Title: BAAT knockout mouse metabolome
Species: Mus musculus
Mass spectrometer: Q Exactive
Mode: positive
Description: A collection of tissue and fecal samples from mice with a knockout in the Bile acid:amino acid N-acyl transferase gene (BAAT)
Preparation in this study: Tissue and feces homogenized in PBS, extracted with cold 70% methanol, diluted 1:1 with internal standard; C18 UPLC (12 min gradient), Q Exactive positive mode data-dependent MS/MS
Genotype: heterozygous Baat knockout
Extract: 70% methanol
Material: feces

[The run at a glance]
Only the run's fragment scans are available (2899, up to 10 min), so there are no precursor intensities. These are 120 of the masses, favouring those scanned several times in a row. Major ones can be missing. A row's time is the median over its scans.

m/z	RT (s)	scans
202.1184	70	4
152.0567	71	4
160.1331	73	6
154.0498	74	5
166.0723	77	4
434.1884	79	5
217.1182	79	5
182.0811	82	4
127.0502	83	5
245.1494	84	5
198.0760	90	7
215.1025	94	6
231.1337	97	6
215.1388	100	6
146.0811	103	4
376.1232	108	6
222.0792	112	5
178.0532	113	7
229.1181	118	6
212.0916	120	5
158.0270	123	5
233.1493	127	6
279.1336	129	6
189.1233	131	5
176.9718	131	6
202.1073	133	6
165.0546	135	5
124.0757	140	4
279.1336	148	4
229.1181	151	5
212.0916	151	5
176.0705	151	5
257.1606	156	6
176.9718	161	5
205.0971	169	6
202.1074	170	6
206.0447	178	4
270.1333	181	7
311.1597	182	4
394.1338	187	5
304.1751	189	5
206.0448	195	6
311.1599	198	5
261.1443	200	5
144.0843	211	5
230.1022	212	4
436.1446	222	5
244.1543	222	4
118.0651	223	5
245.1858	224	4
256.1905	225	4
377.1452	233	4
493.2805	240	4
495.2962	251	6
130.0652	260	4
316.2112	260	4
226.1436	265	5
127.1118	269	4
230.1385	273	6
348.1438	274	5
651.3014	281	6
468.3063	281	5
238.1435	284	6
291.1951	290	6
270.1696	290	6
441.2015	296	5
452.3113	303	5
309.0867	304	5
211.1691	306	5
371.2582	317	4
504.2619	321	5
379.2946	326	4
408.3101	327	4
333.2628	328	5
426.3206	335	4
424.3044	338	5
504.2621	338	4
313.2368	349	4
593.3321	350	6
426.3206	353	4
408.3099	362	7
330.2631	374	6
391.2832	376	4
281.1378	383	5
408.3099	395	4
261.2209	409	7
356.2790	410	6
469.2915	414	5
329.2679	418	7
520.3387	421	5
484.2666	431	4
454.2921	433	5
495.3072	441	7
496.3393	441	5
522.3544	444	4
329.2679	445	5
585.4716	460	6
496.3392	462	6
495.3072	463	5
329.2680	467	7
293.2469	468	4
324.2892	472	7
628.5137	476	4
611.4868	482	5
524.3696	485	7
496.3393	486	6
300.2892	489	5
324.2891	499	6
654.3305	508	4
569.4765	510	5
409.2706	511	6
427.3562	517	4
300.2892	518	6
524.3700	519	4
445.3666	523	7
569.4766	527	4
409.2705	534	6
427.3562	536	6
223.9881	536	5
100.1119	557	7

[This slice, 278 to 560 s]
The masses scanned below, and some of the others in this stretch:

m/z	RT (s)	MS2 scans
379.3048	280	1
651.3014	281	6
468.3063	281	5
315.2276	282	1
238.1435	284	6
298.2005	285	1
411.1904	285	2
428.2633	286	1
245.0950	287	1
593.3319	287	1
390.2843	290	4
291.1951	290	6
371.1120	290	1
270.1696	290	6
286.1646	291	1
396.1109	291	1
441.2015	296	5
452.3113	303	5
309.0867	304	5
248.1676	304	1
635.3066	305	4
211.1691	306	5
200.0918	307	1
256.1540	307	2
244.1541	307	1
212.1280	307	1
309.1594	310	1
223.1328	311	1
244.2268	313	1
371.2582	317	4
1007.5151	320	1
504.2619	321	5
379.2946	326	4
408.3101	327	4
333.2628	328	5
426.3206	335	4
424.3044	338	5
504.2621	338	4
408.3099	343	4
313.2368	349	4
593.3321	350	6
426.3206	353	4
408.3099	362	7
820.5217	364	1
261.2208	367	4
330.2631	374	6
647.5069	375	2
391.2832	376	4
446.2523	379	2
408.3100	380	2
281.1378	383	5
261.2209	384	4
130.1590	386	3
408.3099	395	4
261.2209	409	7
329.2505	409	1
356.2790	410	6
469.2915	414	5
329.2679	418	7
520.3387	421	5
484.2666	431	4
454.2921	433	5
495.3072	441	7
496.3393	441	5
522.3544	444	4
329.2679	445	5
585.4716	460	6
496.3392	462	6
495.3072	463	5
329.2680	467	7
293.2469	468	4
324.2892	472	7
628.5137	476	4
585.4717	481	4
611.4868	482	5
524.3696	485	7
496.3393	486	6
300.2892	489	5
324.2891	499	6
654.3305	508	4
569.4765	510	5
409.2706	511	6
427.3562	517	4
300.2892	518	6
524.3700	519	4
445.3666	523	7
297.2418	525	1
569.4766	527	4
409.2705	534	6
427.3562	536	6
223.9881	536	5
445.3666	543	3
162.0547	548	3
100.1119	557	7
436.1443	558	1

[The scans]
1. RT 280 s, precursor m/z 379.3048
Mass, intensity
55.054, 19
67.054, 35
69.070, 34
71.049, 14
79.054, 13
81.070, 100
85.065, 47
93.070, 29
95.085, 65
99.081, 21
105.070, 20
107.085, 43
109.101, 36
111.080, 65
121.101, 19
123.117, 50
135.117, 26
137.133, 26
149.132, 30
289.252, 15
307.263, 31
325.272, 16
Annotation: Mass differences fit 3 H2O to 325.272. Fragments with one fitting formula: 149.132 C11H17+, 137.133 C10H17+, 135.117 C10H15+, 123.117 C9H15+, 121.101 C9H13+, 111.080 C7H11O+, 109.101 C8H13+, 107.085 C8H11+, 105.070 C8H9+, 99.081 C6H11O+, 95.085 C7H11+, 93.070 C7H9+, 85.065 C5H9O+, 81.070 C6H9+, 79.054 C6H7+, 71.049 C4H7O+, 69.070 C5H9+, 67.054 C5H7+, 55.054 C4H7+. Formula: undetermined. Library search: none.

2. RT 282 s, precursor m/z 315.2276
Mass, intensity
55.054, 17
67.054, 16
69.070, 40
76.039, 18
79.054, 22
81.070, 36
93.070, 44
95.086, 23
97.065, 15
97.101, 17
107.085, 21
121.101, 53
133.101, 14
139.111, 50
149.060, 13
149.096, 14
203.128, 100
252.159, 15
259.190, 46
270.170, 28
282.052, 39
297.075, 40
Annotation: Best ion formula, uncertain: C16H31N2O4+. This spectrum alone may not be enough to confirm it. Estimated probability 0.68.
Peak assignments: m/z 270.170 C14H24NO4+; m/z 259.190 C14H27O4+; m/z 252.159 C14H22NO3+; m/z 203.128 C10H19O4+; m/z 149.096 C10H13O+; m/z 149.060 C9H9O2+; m/z 139.111 C9H15O+; m/z 133.101 C10H13+; m/z 121.101 C9H13+; m/z 107.085 C8H11+; m/z 97.101 C7H13+; m/z 97.065 C6H9O+; m/z 95.086 C7H11+; m/z 93.070 C7H9+; m/z 81.070 C6H9+; m/z 79.054 C6H7+; m/z 76.039 C2H6NO2+; m/z 69.070 C5H9+; m/z 67.054 C5H7+; m/z 55.054 C4H7+

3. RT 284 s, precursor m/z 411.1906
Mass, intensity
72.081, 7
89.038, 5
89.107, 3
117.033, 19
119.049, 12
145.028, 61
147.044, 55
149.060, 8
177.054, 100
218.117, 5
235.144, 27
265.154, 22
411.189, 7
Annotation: [M+H]+ of C23H26N2O5, probably COc1cc(C=CC(=O)NCCCCNC(=O)C=Cc2ccc(O)cc2)ccc1O. Estimated probability 0.73.
Peak assignments: m/z 411.189 C23H27N2O5+ precursor; m/z 265.154 C14H21N2O3+; m/z 235.144 C13H19N2O2+ (*NCCCCNC(=O)C=Cc1ccc(O)cc1); m/z 218.117 C13H16NO2+ (*CCCCNC(=O)C=Cc1ccc(O)cc1); m/z 177.054 C10H9O3+ feruloyl acylium; m/z 149.060 C9H9O2+; m/z 147.044 C9H7O2+ coumaroyl acylium; m/z 145.028 C9H5O2+; m/z 119.049 C8H7O+ (*C=Cc1ccc(O)cc1); m/z 117.033 C8H5O+; m/z 89.038 C7H5+; m/z 72.081 C4H10N+
Possible structures for C23H26N2O5 [M+H]+ (probability): COc1cc(C=CC(=O)NCCCCNC(=O)C=Cc2ccc(O)cc2)ccc1O, p=0.73; Coumaroyl feruloylputrescine, COc1cc(C=CC(=O)N(CCCCN)C(=O)C=Cc2ccc(O)cc2)ccc1O, p=0.04; something else, p=0.23

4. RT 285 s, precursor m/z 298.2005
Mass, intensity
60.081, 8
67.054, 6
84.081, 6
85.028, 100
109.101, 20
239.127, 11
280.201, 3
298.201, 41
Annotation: acylcarnitine; CAR 9:2; C16H27NO4; [M+H]+. The chain is known only by its carbons and double bonds.
Peak assignments: m/z 298.201 C16H28NO4+ precursor; m/z 239.127 C13H19O4+; m/z 109.101 C8H13+; m/z 85.028 C4H5O2+; m/z 84.081 C5H10N+; m/z 67.054 C5H7+; m/z 60.081 C3H10N+

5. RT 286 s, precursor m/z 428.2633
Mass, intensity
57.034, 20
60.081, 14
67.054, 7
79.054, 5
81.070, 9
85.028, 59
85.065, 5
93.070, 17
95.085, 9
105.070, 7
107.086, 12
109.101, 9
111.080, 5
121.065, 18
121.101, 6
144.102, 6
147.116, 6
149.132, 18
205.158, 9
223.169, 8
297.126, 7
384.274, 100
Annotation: Best ion formula, uncertain: C22H38NO7+. Another ion of the same compound would help confirm this. Estimated probability 0.55.
Peak assignments: m/z 384.274 C21H38NO5+; m/z 223.169 C14H23O2+; m/z 205.158 C14H21O+; m/z 149.132 C11H17+; m/z 147.116 C11H15+; m/z 144.102 C7H14NO2+; m/z 121.101 C9H13+; m/z 121.065 C8H9O+; m/z 111.080 C7H11O+; m/z 109.101 C8H13+; m/z 107.086 C8H11+; m/z 105.070 C8H9+; m/z 95.085 C7H11+; m/z 93.070 C7H9+; m/z 85.065 C5H9O+; m/z 85.028 C4H5O2+; m/z 81.070 C6H9+; m/z 79.054 C6H7+; m/z 67.054 C5H7+; m/z 60.081 C3H10N+; m/z 57.034 C3H5O+

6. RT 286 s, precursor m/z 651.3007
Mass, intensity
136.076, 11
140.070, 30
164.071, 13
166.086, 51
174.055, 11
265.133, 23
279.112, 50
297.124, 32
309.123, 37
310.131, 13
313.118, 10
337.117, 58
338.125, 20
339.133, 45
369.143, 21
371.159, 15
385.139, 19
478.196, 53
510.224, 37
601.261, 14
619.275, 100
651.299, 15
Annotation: Likely formula C34H42N4O9 ([M+H]+, ion C34H43N4O9+). Estimated probability 0.81.
Peak assignments: m/z 651.299 C34H43N4O9+ precursor; m/z 619.275 C33H39N4O8+; m/z 510.224 C27H32N3O7+; m/z 478.196 C26H28N3O6+; m/z 385.139 C20H21N2O6+; m/z 371.159 C20H23N2O5+; m/z 369.143 C20H21N2O5+; m/z 339.133 C19H19N2O4+; m/z 338.125 C19H18N2O4+•; m/z 337.117 C19H17N2O4+; m/z 313.118 C17H17N2O4+; m/z 310.131 C18H18N2O3+•; m/z 309.123 C18H17N2O3+; m/z 297.124 C17H17N2O3+; m/z 279.112 C17H15N2O2+; m/z 265.133 C17H17N2O+; m/z 174.055 C10H8NO2+; m/z 166.086 C9H12NO2+; m/z 164.071 C9H10NO2+; m/z 140.070 C7H10NO2+; m/z 136.076 C8H10NO+
Possible structures for C34H42N4O9 [M+H]+ (probability): COC(=O)C1C(=O)c2c([nH]c(CC3NC(=O)C(C)=C3CCO)c2C)C1c1[nH]c(CC2NC(=O)C(CCO)=C2C)c(C)c1CCC(=O)O (in silico), p=0.06; COC(=O)C1C(=O)c2c([nH]c(Cc3[nH]c(C=O)c(C)c3CCO)c2C)C1c1[nH]c(CC2NC(=O)C(CO)C2C)c(C)c1CCC(=O)O (in silico), p=0.04; something else, p=0.90

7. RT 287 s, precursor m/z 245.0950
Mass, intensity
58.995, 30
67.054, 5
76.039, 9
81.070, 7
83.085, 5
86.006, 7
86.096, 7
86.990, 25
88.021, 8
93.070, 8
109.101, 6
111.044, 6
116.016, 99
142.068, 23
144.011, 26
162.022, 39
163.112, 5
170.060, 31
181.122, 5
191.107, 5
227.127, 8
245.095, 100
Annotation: Likely formula C10H16N2O3S ([M+H]+, ion C10H17N2O3S+). Estimated probability 0.80.
Peak assignments: m/z 245.095 C10H17N2O3S+ precursor; m/z 162.022 C5H8NO3S+; m/z 144.011 C5H6NO2S+; m/z 142.068 C7H12NS+; m/z 116.016 C4H6NOS+; m/z 111.044 C6H7O2+; m/z 109.101 C8H13+; m/z 93.070 C7H9+; m/z 88.021 C3H6NS+; m/z 86.990 C3H3OS+; m/z 86.096 C5H12N+; m/z 86.006 C3H4NS+; m/z 83.085 C6H11+; m/z 81.070 C6H9+; m/z 76.039 C2H6NO2+; m/z 67.054 C5H7+; m/z 58.995 C2H3S+

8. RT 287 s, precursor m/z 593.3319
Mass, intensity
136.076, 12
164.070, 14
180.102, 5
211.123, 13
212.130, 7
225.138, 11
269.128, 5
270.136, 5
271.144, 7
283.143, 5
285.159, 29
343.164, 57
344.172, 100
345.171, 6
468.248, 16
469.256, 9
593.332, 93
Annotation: Likely formula C33H44N4O6 ([M+H]+, ion C33H45N4O6+). Estimated probability 0.74.
Peak assignments: m/z 593.332 C33H45N4O6+ precursor; m/z 468.248 C26H34N3O5+; m/z 344.172 C19H24N2O4+•; m/z 343.164 C19H23N2O4+; m/z 285.159 C17H21N2O2+; m/z 283.143 C17H19N2O2+; m/z 271.144 C16H19N2O2+; m/z 269.128 C16H17N2O2+; m/z 225.138 C15H17N2+; m/z 211.123 C14H15N2+; m/z 180.102 C10H14NO2+; m/z 164.070 C9H10NO2+; m/z 136.076 C8H10NO+
Possible structures for C33H44N4O6 [M+H]+ (probability): CCC1=C(C)C(CC2=NC(=Cc3[nH]c(CC4NC(=O)C(C)C4CC)c(C)c3CCC(=O)O)C(CCC(=O)O)=C2C)NC1=O (in silico), p=0.17; something else, p=0.83

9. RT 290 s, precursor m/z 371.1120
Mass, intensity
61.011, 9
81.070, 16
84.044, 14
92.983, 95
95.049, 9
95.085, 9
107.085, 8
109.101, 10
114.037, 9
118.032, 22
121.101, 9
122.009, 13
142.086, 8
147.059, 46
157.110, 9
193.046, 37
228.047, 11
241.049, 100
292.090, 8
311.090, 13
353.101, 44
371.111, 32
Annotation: Best ion formula, uncertain: C20H19O7+. This scan alone may not settle the call. Estimated probability 0.86.
Peak assignments: m/z 371.111 C20H19O7+ precursor; m/z 353.101 C20H17O6+; m/z 241.049 C14H9O4+; m/z 121.101 C9H13+; m/z 109.101 C8H13+; m/z 107.085 C8H11+; m/z 95.085 C7H11+; m/z 95.049 C6H7O+; m/z 81.070 C6H9+

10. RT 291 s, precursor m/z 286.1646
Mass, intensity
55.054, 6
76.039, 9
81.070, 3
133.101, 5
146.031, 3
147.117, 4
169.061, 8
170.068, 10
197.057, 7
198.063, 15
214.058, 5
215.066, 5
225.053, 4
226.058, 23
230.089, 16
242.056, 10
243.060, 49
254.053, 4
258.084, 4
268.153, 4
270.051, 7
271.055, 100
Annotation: Composition C14H24NO5+; not identified further. This scan alone may not settle the call.

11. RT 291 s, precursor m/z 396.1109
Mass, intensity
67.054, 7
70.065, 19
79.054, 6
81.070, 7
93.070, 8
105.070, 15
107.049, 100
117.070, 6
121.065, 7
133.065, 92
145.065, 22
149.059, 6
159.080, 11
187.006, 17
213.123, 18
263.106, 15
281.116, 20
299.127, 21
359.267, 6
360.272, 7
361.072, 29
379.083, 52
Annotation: Likely formula C18H18O7S ([M+NH4]+, ion C18H22NO7S+). Estimated probability 0.97. Class: Furanoid lignans.
Peak assignments: m/z 379.083 C18H19O7S+; m/z 299.127 C18H19O4+; m/z 187.006 C7H7O4S+; m/z 159.080 C11H11O+; m/z 149.059 C9H9O2+; m/z 145.065 C10H9O+; m/z 133.065 C9H9O+; m/z 121.065 C8H9O+; m/z 117.070 C9H9+; m/z 107.049 C7H7O+; m/z 105.070 C8H9+; m/z 93.070 C7H9+; m/z 81.070 C6H9+; m/z 79.054 C6H7+; m/z 67.054 C5H7+
Possible structures for C18H18O7S [M+NH4]+ (probability): Enterolactone 3'-sulfate, O=C1OCC(Cc2cccc(O)c2)C1Cc1cccc(OS(=O)(=O)O)c1, p=0.18; Enterolactone 3''-sulfate, O=C1OCC(Cc2cccc(OS(=O)(=O)O)c2)C1Cc1cccc(O)c1, p=0.08; something else, p=0.74

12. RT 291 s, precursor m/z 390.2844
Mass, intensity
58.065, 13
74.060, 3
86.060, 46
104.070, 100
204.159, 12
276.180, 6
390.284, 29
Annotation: Best ion formula, uncertain: C20H40NO6+. This scan alone may not settle the call. Estimated probability 0.71.
Peak assignments: m/z 390.284 C20H40NO6+ precursor; m/z 276.180 C13H26NO5+; m/z 204.159 C10H22NO3+; m/z 104.070 C4H10NO2+; m/z 86.060 C4H8NO+; m/z 58.065 C3H8N+

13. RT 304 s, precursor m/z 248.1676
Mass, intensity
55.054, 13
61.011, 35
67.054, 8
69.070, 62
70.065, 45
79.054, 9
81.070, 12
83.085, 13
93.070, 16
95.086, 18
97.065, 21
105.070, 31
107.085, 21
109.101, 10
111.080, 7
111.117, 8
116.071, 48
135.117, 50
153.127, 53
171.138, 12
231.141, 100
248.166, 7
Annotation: Composition C12H26NO2S+; not identified further. Estimated probability 0.98.
Peak assignments: m/z 248.166 C12H26NO2S+ precursor; m/z 231.141 C12H23O2S+; m/z 171.138 C10H19O2+; m/z 153.127 C10H17O+; m/z 135.117 C10H15+; m/z 116.071 C5H10NO2+; m/z 111.117 C8H15+; m/z 111.080 C7H11O+; m/z 109.101 C8H13+; m/z 107.085 C8H11+; m/z 105.070 C8H9+; m/z 97.065 C6H9O+; m/z 95.086 C7H11+; m/z 93.070 C7H9+; m/z 83.085 C6H11+; m/z 81.070 C6H9+; m/z 79.054 C6H7+; m/z 70.065 C4H8N+; m/z 69.070 C5H9+; m/z 67.054 C5H7+; m/z 61.011 C2H5S+; m/z 55.054 C4H7+

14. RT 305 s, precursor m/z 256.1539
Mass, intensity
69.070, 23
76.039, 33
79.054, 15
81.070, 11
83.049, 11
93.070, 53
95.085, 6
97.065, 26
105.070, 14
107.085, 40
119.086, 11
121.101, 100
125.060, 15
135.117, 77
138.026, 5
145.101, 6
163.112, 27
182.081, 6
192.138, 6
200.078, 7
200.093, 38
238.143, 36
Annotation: Composition C13H22NO4+; not identified further. Estimated probability 0.99.
Peak assignments: m/z 238.143 C13H20NO3+; m/z 192.138 C12H18NO+; m/z 182.081 C9H12NO3+; m/z 163.112 C11H15O+; m/z 145.101 C11H13+; m/z 135.117 C10H15+; m/z 125.060 C7H9O2+; m/z 121.101 C9H13+; m/z 119.086 C9H11+; m/z 107.085 C8H11+; m/z 105.070 C8H9+; m/z 97.065 C6H9O+; m/z 95.085 C7H11+; m/z 93.070 C7H9+; m/z 83.049 C5H7O+; m/z 81.070 C6H9+; m/z 79.054 C6H7+; m/z 76.039 C2H6NO2+; m/z 69.070 C5H9+

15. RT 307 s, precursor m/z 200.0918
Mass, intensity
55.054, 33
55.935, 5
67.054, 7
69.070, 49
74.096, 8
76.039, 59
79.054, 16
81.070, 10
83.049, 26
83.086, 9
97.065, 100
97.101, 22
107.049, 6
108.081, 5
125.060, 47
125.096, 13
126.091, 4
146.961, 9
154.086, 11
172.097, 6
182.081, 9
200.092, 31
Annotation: Composition C9H14NO4+; not identified further. Estimated probability 0.99. Class: Carboxylic acids and derivatives.
Peak assignments: m/z 200.092 C9H14NO4+ precursor; m/z 182.081 C9H12NO3+; m/z 172.097 C8H14NO3+; m/z 154.086 C8H12NO2+; m/z 126.091 C7H12NO+; m/z 125.096 C8H13O+; m/z 125.060 C7H9O2+; m/z 108.081 C7H10N+; m/z 107.049 C7H7O+; m/z 97.101 C7H13+; m/z 97.065 C6H9O+; m/z 83.086 C6H11+; m/z 83.049 C5H7O+; m/z 81.070 C6H9+; m/z 79.054 C6H7+; m/z 76.039 C2H6NO2+; m/z 69.070 C5H9+; m/z 67.054 C5H7+; m/z 55.054 C4H7+

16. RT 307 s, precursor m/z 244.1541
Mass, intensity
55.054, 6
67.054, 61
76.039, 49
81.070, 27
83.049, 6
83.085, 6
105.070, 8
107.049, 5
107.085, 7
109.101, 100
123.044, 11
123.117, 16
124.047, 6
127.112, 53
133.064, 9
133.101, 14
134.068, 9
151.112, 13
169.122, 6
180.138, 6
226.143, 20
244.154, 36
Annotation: Composition C12H22NO4+; not identified further. Estimated probability 1.00.
Peak assignments: m/z 244.154 C12H22NO4+ precursor; m/z 226.143 C12H20NO3+; m/z 180.138 C11H18NO+; m/z 169.122 C10H17O2+; m/z 151.112 C10H15O+; m/z 133.101 C10H13+; m/z 133.064 C9H9O+; m/z 127.112 C8H15O+; m/z 123.117 C9H15+; m/z 123.044 C7H7O2+; m/z 109.101 C8H13+; m/z 107.085 C8H11+; m/z 107.049 C7H7O+; m/z 105.070 C8H9+; m/z 83.085 C6H11+; m/z 83.049 C5H7O+; m/z 81.070 C6H9+; m/z 76.039 C2H6NO2+; m/z 67.054 C5H7+; m/z 55.054 C4H7+

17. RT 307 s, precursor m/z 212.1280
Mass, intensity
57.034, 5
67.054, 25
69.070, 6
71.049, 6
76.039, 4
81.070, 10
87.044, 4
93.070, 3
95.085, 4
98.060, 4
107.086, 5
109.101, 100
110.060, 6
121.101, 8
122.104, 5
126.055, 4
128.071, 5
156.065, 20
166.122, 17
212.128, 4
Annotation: Composition C11H18NO3+; not identified further. Estimated probability 0.99.
Peak assignments: m/z 212.128 C11H18NO3+ precursor; m/z 166.122 C10H16NO+; m/z 156.065 C7H10NO3+; m/z 128.071 C6H10NO2+; m/z 121.101 C9H13+; m/z 110.060 C6H8NO+; m/z 109.101 C8H13+; m/z 107.086 C8H11+; m/z 81.070 C6H9+; m/z 76.039 C2H6NO2+; m/z 71.049 C4H7O+; m/z 69.070 C5H9+; m/z 67.054 C5H7+; m/z 57.034 C3H5O+

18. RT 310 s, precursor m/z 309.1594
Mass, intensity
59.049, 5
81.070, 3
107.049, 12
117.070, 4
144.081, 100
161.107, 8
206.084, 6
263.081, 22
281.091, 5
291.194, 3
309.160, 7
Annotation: Likely formula C19H20N2O2 ([M+H]+, ion C19H21N2O2+). Estimated probability 0.96. Class: Indoles and derivatives.
Peak assignments: m/z 309.160 C19H21N2O2+ precursor; m/z 161.107 C10H13N2+; m/z 144.081 C10H10N+; m/z 107.049 C7H7O+; m/z 59.049 C3H7O+
Possible structures for C19H20N2O2 [M+H]+ (probability): 3-(4-hydroxyphenyl)-N-[2-(1H-indol-3-yl)ethyl]propanamide, O=C(CCc1ccc(O)cc1)NCCc1c[nH]c2ccccc12 (in silico), p=0.17; something else, p=0.83

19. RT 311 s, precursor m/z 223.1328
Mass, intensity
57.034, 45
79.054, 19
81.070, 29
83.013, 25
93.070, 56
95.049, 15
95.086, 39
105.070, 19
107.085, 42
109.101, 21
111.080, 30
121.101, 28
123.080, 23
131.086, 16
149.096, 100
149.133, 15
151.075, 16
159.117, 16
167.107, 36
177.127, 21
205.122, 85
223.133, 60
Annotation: Composition C13H19O3+; not identified further. Estimated probability 1.00.
Peak assignments: m/z 223.133 C13H19O3+ precursor; m/z 205.122 C13H17O2+; m/z 177.127 C12H17O+; m/z 167.107 C10H15O2+; m/z 159.117 C12H15+; m/z 151.075 C9H11O2+; m/z 149.133 C11H17+; m/z 149.096 C10H13O+; m/z 131.086 C10H11+; m/z 123.080 C8H11O+; m/z 121.101 C9H13+; m/z 111.080 C7H11O+; m/z 109.101 C8H13+; m/z 107.085 C8H11+; m/z 105.070 C8H9+; m/z 95.086 C7H11+; m/z 95.049 C6H7O+; m/z 93.070 C7H9+; m/z 83.013 C4H3O2+; m/z 81.070 C6H9+; m/z 79.054 C6H7+; m/z 57.034 C3H5O+

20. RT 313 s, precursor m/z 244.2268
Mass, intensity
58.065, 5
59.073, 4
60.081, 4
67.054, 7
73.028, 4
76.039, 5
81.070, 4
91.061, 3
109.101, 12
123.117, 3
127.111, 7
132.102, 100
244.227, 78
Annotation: Composition C14H30NO2+; not identified further. Estimated probability 0.99.
Peak assignments: m/z 244.227 C14H30NO2+ precursor; m/z 132.102 C6H14NO2+; m/z 127.111 C8H15O+; m/z 109.101 C8H13+; m/z 81.070 C6H9+; m/z 76.039 C2H6NO2+; m/z 73.028 C3H5O2+; m/z 67.054 C5H7+; m/z 60.081 C3H10N+; m/z 58.065 C3H8N+
Possible structures for C14H30NO2 [M]+ (probability): CCCCCCC(C)OC(=O)CC[N+](C)(C)C (in silico), p=0.05; CCCCCCCCOC(=O)CC[N+](C)(C)C (in silico), p=0.05; [3-(2-ethylhexoxy)-3-oxopropyl]-trimethylazanium, CCCCC(CC)COC(=O)CC[N+](C)(C)C, p=0.03; something else, p=0.87

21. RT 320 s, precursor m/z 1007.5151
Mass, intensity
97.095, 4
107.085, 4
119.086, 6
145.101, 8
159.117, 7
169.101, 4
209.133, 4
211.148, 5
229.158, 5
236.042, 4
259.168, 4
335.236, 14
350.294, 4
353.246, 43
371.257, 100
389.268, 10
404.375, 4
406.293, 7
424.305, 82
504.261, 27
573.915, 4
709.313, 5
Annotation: Best ion formula, uncertain: C48H83N2O16S2+. Estimated probability 0.58.
Peak assignments: m/z 709.313 C29H57O15S2+; m/z 389.268 C24H37O4+; m/z 371.257 C24H35O3+; m/z 229.158 C16H21O+; m/z 211.148 C16H19+; m/z 209.133 C16H17+; m/z 159.117 C12H15+; m/z 145.101 C11H13+; m/z 119.086 C9H11+; m/z 107.085 C8H11+
Possible structures for C24H41NO8S [2M+H]+ (probability): CC(CCC(=O)O)C1CCC2C3C(O)CC4CC(N)(OS(=O)(=O)O)CCC4(C)C3CC(O)C12C (in silico), p=0.16; something else, p=0.84

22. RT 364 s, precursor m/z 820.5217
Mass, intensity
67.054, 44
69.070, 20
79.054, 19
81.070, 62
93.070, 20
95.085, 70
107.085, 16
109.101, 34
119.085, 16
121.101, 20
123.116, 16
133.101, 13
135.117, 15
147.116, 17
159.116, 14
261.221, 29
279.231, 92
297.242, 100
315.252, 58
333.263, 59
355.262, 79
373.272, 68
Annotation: Fragments with one fitting formula: 159.116 C12H15+, 147.116 C11H15+, 135.117 C10H15+, 133.101 C10H13+, 123.116 C9H15+, 121.101 C9H13+, 119.085 C9H11+, 109.101 C8H13+, 107.085 C8H11+, 95.085 C7H11+, 93.070 C7H9+, 81.070 C6H9+, 79.054 C6H7+, 69.070 C5H9+, 67.054 C5H7+. Formula: undetermined. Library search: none.

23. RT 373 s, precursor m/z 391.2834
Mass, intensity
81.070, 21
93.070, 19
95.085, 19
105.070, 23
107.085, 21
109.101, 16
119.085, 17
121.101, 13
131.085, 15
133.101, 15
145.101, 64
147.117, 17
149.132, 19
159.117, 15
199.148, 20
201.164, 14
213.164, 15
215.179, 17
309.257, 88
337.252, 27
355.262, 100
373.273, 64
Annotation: Putatively 12-Ketolithocholic acid (C24H38O4, [M+H]+): CC(CCC(=O)O)C1CCC2C3CCC4CC(O)CCC4(C)C3CC(=O)C12C A positional isomer or stereoisomer could give the same spectrum.
Peak assignments: m/z 373.273 C24H37O3+; m/z 355.262 C24H35O2+; m/z 337.252 C24H33O+; m/z 309.257 C23H33+; m/z 215.179 C16H23+; m/z 213.164 C16H21+; m/z 201.164 C15H21+; m/z 199.148 C15H19+; m/z 159.117 C12H15+; m/z 149.132 C11H17+; m/z 147.117 C11H15+; m/z 145.101 C11H13+; m/z 133.101 C10H13+; m/z 131.085 C10H11+; m/z 121.101 C9H13+; m/z 119.085 C9H11+; m/z 109.101 C8H13+; m/z 107.085 C8H11+; m/z 105.070 C8H9+; m/z 95.085 C7H11+; m/z 93.070 C7H9+; m/z 81.070 C6H9+

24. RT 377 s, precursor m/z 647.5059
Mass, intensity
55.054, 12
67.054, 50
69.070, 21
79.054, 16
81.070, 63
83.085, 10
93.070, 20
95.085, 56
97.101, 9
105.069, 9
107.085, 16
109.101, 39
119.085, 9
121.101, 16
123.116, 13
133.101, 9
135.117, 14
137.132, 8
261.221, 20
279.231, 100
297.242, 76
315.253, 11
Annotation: Best ion formula, uncertain: C36H71O9+. Another ion of the same compound would help confirm this. Estimated probability 0.71.
Peak assignments: m/z 315.253 C18H35O4+; m/z 297.242 C18H33O3+; m/z 279.231 C18H31O2+; m/z 261.221 C18H29O+; m/z 137.132 C10H17+; m/z 135.117 C10H15+; m/z 133.101 C10H13+; m/z 123.116 C9H15+; m/z 121.101 C9H13+; m/z 119.085 C9H11+; m/z 109.101 C8H13+; m/z 107.085 C8H11+; m/z 105.069 C8H9+; m/z 97.101 C7H13+; m/z 95.085 C7H11+; m/z 93.070 C7H9+; m/z 83.085 C6H11+; m/z 81.070 C6H9+; m/z 79.054 C6H7+; m/z 69.070 C5H9+; m/z 67.054 C5H7+; m/z 55.054 C4H7+

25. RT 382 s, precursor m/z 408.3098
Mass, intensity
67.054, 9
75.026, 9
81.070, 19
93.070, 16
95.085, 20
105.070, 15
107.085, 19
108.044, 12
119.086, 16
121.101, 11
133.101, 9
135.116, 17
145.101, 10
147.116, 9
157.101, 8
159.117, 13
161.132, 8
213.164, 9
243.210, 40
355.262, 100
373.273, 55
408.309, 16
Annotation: Appears at about the same time as scan 23, and the two masses fit one molecule, C24H38O4, as [M+H]+ there and [M+NH4]+ here. From this scan alone: [M+NH4]+ of C24H38O4; a weak lead is 7alpha-hydroxy-3-oxo-5beta-cholan-24-oate, CC(CCC(=O)O)C1CCC2C3C(O)CC4CC(=O)CCC4(C)C3CCC12C or something close to it. Estimated probability 0.65.
Peak assignments: m/z 408.309 C24H42NO4+ precursor; m/z 373.273 C24H37O3+; m/z 355.262 C24H35O2+; m/z 243.210 C18H27+; m/z 213.164 C16H21+; m/z 161.132 C12H17+; m/z 159.117 C12H15+; m/z 157.101 C12H13+; m/z 147.116 C11H15+; m/z 145.101 C11H13+; m/z 135.116 C10H15+; m/z 133.101 C10H13+; m/z 121.101 C9H13+; m/z 119.086 C9H11+; m/z 107.085 C8H11+; m/z 105.070 C8H9+; m/z 95.085 C7H11+; m/z 93.070 C7H9+; m/z 81.070 C6H9+; m/z 67.054 C5H7+

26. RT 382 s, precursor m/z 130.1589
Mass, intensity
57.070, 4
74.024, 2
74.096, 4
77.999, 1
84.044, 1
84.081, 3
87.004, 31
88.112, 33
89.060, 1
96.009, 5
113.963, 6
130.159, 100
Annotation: Composition C8H20N+; not identified further.

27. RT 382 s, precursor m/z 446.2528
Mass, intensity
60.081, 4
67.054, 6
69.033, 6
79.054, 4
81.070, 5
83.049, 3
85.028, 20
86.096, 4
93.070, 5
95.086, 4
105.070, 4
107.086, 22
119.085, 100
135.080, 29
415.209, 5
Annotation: Likely formula C25H32O6 ([M+NH4]+, ion C25H36NO6+). This scan alone may not settle the call. Estimated probability 0.84.
Peak assignments: m/z 415.209 C24H31O6+; m/z 135.080 C9H11O+; m/z 119.085 C9H11+; m/z 107.086 C8H11+; m/z 93.070 C7H9+; m/z 85.028 C4H5O2+; m/z 81.070 C6H9+; m/z 79.054 C6H7+; m/z 69.033 C4H5O+; m/z 67.054 C5H7+
Possible structures for C25H32O6 [M+NH4]+ (probability): Cc1ccc(C2OC(C(O)CO)C3OC(c4ccc(C)c(C)c4)OC(C)C3O2)cc1C, p=0.12; Cc1ccc(C2OC3COC(c4ccc(C(C)C)cc4)OC3C(C(O)CO)O2)cc1C, p=0.08; Cc1ccc(C2OCC3OC(c4ccc(C(C)C)cc4)OC(C(O)CO)C3O2)cc1C, p=0.05; something else, p=0.75

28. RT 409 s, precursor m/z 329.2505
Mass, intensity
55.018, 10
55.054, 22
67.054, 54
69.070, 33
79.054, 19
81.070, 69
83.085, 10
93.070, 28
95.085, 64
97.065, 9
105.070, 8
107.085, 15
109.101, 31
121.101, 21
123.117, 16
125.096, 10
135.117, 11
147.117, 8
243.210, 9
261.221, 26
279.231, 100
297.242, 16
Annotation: Likely formula C18H30O4 ([M+NH4]+, ion C18H34NO4+). What was isolated is the M+1 isotope of that ion. Estimated probability 0.86.

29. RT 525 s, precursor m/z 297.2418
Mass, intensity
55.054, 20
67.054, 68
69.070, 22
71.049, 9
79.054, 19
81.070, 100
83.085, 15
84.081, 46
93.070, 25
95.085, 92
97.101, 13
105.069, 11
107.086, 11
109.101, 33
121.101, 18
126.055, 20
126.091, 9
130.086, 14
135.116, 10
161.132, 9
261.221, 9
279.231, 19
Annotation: Mass differences fit H2O to 279.231. Fragments with one fitting formula: 135.116 C10H15+, 121.101 C9H13+, 109.101 C8H13+, 107.086 C8H11+, 97.101 C7H13+, 95.085 C7H11+, 93.070 C7H9+, 84.081 C5H10N+, 83.085 C6H11+, 81.070 C6H9+, 79.054 C6H7+, 71.049 C4H7O+, 69.070 C5H9+, 67.054 C5H7+, 55.054 C4H7+. Possible markers: 84.081 (lysine or pipecolate immonium). Formula: undetermined. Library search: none.

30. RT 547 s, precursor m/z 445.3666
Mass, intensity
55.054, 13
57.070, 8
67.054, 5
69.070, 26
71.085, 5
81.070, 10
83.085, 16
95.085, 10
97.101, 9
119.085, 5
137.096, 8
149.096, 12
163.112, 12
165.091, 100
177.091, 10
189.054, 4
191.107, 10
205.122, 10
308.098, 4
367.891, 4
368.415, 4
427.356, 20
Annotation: Composition C29H49O3+; not identified further. Estimated probability 1.00.
Peak assignments: m/z 427.356 C29H47O2+; m/z 205.122 C13H17O2+; m/z 191.107 C12H15O2+; m/z 177.091 C11H13O2+; m/z 165.091 C10H13O2+; m/z 163.112 C11H15O+; m/z 149.096 C10H13O+; m/z 137.096 C9H13O+; m/z 119.085 C9H11+; m/z 97.101 C7H13+; m/z 95.085 C7H11+; m/z 83.085 C6H11+; m/z 81.070 C6H9+; m/z 71.085 C5H11+; m/z 69.070 C5H9+; m/z 67.054 C5H7+; m/z 57.070 C4H9+; m/z 55.054 C4H7+

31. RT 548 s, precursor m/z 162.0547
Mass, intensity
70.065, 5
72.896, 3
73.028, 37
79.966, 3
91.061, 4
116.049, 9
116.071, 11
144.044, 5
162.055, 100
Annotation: Likely formula C9H7NO2 ([M+H]+, ion C9H8NO2+). Estimated probability 0.95.
Peak assignments: m/z 162.055 C9H8NO2+ precursor; m/z 144.044 C9H6NO+; m/z 116.049 C8H6N+; m/z 73.028 C3H5O2+
Possible structures for C9H7NO2 [M+H]+ (probability): 2,8-Quinolinediol, O=c1ccc2cccc(O)c2[nH]1, p=0.18; 3-hydroxy-1H-quinolin-2-one, O=c1[nH]c2ccccc2cc1O, p=0.08; 2,4-Quinolinediol, Oc1cc(O)c2ccccc2n1, p=0.08; quinoline-2,6-diol, Oc1ccc2nc(O)ccc2c1, p=0.05; something else, p=0.61

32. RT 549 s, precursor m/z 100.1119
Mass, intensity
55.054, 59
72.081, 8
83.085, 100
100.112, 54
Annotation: Composition C6H14N+; not identified further. Estimated probability 1.00.
Peak assignments: m/z 100.112 C6H14N+ precursor; m/z 83.085 C6H11+; m/z 72.081 C4H10N+; m/z 55.054 C4H7+

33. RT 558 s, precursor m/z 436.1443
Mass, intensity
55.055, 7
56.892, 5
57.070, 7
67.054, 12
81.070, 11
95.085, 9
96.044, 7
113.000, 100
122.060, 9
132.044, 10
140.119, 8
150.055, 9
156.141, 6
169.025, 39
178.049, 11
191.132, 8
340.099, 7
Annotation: Fragments with one fitting formula: 122.060 C7H8NO+, 96.044 C5H6NO+, 95.085 C7H11+, 81.070 C6H9+, 67.054 C5H7+, 57.070 C4H9+, 55.055 C4H7+. Formula: undetermined. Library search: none.

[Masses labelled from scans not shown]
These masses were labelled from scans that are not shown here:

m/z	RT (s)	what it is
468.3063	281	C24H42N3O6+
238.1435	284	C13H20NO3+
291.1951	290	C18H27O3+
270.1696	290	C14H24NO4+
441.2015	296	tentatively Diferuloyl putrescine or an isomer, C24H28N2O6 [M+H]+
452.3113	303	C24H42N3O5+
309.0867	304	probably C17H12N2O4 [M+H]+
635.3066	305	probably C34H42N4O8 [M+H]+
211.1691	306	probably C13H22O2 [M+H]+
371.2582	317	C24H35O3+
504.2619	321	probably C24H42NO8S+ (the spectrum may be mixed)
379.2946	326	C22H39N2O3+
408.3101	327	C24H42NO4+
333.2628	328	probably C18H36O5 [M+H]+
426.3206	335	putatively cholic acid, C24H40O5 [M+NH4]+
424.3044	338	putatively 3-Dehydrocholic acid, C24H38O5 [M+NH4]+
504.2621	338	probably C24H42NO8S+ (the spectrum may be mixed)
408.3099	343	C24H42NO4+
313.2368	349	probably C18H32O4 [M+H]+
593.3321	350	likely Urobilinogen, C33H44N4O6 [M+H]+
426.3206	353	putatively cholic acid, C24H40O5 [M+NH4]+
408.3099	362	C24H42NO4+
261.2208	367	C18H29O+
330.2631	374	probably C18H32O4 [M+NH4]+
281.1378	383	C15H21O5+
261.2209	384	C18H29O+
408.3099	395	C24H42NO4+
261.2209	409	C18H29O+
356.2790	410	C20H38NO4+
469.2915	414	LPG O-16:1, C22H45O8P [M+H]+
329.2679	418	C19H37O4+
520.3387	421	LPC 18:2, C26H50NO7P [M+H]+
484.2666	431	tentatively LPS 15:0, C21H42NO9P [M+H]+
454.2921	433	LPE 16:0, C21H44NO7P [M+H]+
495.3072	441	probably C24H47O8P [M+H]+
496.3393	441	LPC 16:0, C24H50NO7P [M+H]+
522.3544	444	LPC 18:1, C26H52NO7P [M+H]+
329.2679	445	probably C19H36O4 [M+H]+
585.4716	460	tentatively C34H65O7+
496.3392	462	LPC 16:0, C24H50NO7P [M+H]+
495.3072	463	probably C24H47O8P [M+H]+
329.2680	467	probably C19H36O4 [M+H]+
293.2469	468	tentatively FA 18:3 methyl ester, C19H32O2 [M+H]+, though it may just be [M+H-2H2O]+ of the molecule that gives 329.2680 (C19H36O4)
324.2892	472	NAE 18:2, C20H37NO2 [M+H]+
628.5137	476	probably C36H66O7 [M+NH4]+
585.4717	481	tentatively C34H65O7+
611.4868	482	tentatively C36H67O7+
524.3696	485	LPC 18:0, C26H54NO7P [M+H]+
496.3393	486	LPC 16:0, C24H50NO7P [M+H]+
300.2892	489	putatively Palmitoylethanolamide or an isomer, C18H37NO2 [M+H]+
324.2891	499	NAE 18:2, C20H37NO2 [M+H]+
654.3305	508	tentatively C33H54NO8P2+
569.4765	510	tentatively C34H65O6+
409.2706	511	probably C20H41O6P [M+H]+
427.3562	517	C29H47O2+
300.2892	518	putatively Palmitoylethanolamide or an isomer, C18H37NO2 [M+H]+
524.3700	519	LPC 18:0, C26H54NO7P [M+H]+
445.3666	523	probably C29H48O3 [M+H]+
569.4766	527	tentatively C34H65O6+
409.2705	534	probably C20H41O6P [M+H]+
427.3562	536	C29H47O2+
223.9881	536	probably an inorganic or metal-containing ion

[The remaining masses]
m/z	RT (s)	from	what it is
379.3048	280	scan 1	not assigned
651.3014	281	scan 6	probably C34H42N4O9 [M+H]+
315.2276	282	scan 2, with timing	probably [M+NH4]+ of the molecule that gives 298.2005 (CAR 9:2)
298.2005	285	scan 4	CAR 9:2, C16H27NO4 [M+H]+
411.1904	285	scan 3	likely COc1cc(C=CC(=O)NCCCCNC(=O)C=Cc2ccc(O)cc2)ccc1O, C23H26N2O5 [M+H]+
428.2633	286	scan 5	tentatively C22H38NO7+
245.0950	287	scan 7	probably C10H16N2O3S [M+H]+
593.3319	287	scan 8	probably C33H44N4O6 [M+H]+
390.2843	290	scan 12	tentatively C20H40NO6+
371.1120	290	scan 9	tentatively C20H19O7+
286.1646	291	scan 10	probably C14H24NO5+
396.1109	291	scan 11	probably C18H18O7S [M+NH4]+
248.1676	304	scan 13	C12H26NO2S+
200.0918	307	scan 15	C9H14NO4+
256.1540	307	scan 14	C13H22NO4+
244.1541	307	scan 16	C12H22NO4+
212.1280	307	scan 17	C11H18NO3+
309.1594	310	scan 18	probably C19H20N2O2 [M+H]+
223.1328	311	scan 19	C13H19O3+
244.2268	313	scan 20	C14H30NO2+
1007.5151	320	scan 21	tentatively C48H83N2O16S2+
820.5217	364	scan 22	not assigned
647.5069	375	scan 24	tentatively C36H71O9+
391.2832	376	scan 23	putatively 12-Ketolithocholic acid, C24H38O4 [M+H]+
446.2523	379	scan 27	probably C25H32O6 [M+NH4]+
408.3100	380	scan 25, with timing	tentatively 7alpha-hydroxy-3-oxo-5beta-cholan-24-oate or an isomer, C24H38O4 [M+NH4]+, though it may just be [M+NH4]+ of the molecule that gives 391.2832 (putatively 12-Ketolithocholic acid)
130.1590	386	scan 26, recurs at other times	probably C8H20N+ (perhaps background, or a peak's tail)
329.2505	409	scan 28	perhaps an isotope peak of C18H34NO4+
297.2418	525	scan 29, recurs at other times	not assigned (perhaps background, or a peak's tail)
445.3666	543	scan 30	C29H49O3+
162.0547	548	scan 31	probably C9H7NO2 [M+H]+
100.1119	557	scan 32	C6H14N+
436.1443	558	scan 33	not assigned

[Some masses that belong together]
- At 285 s, 2 masses probably come from one molecule, CAR 9:2 (C16H27NO4): 298.2005 [M+H]+ and 315.2276 [M+NH4]+.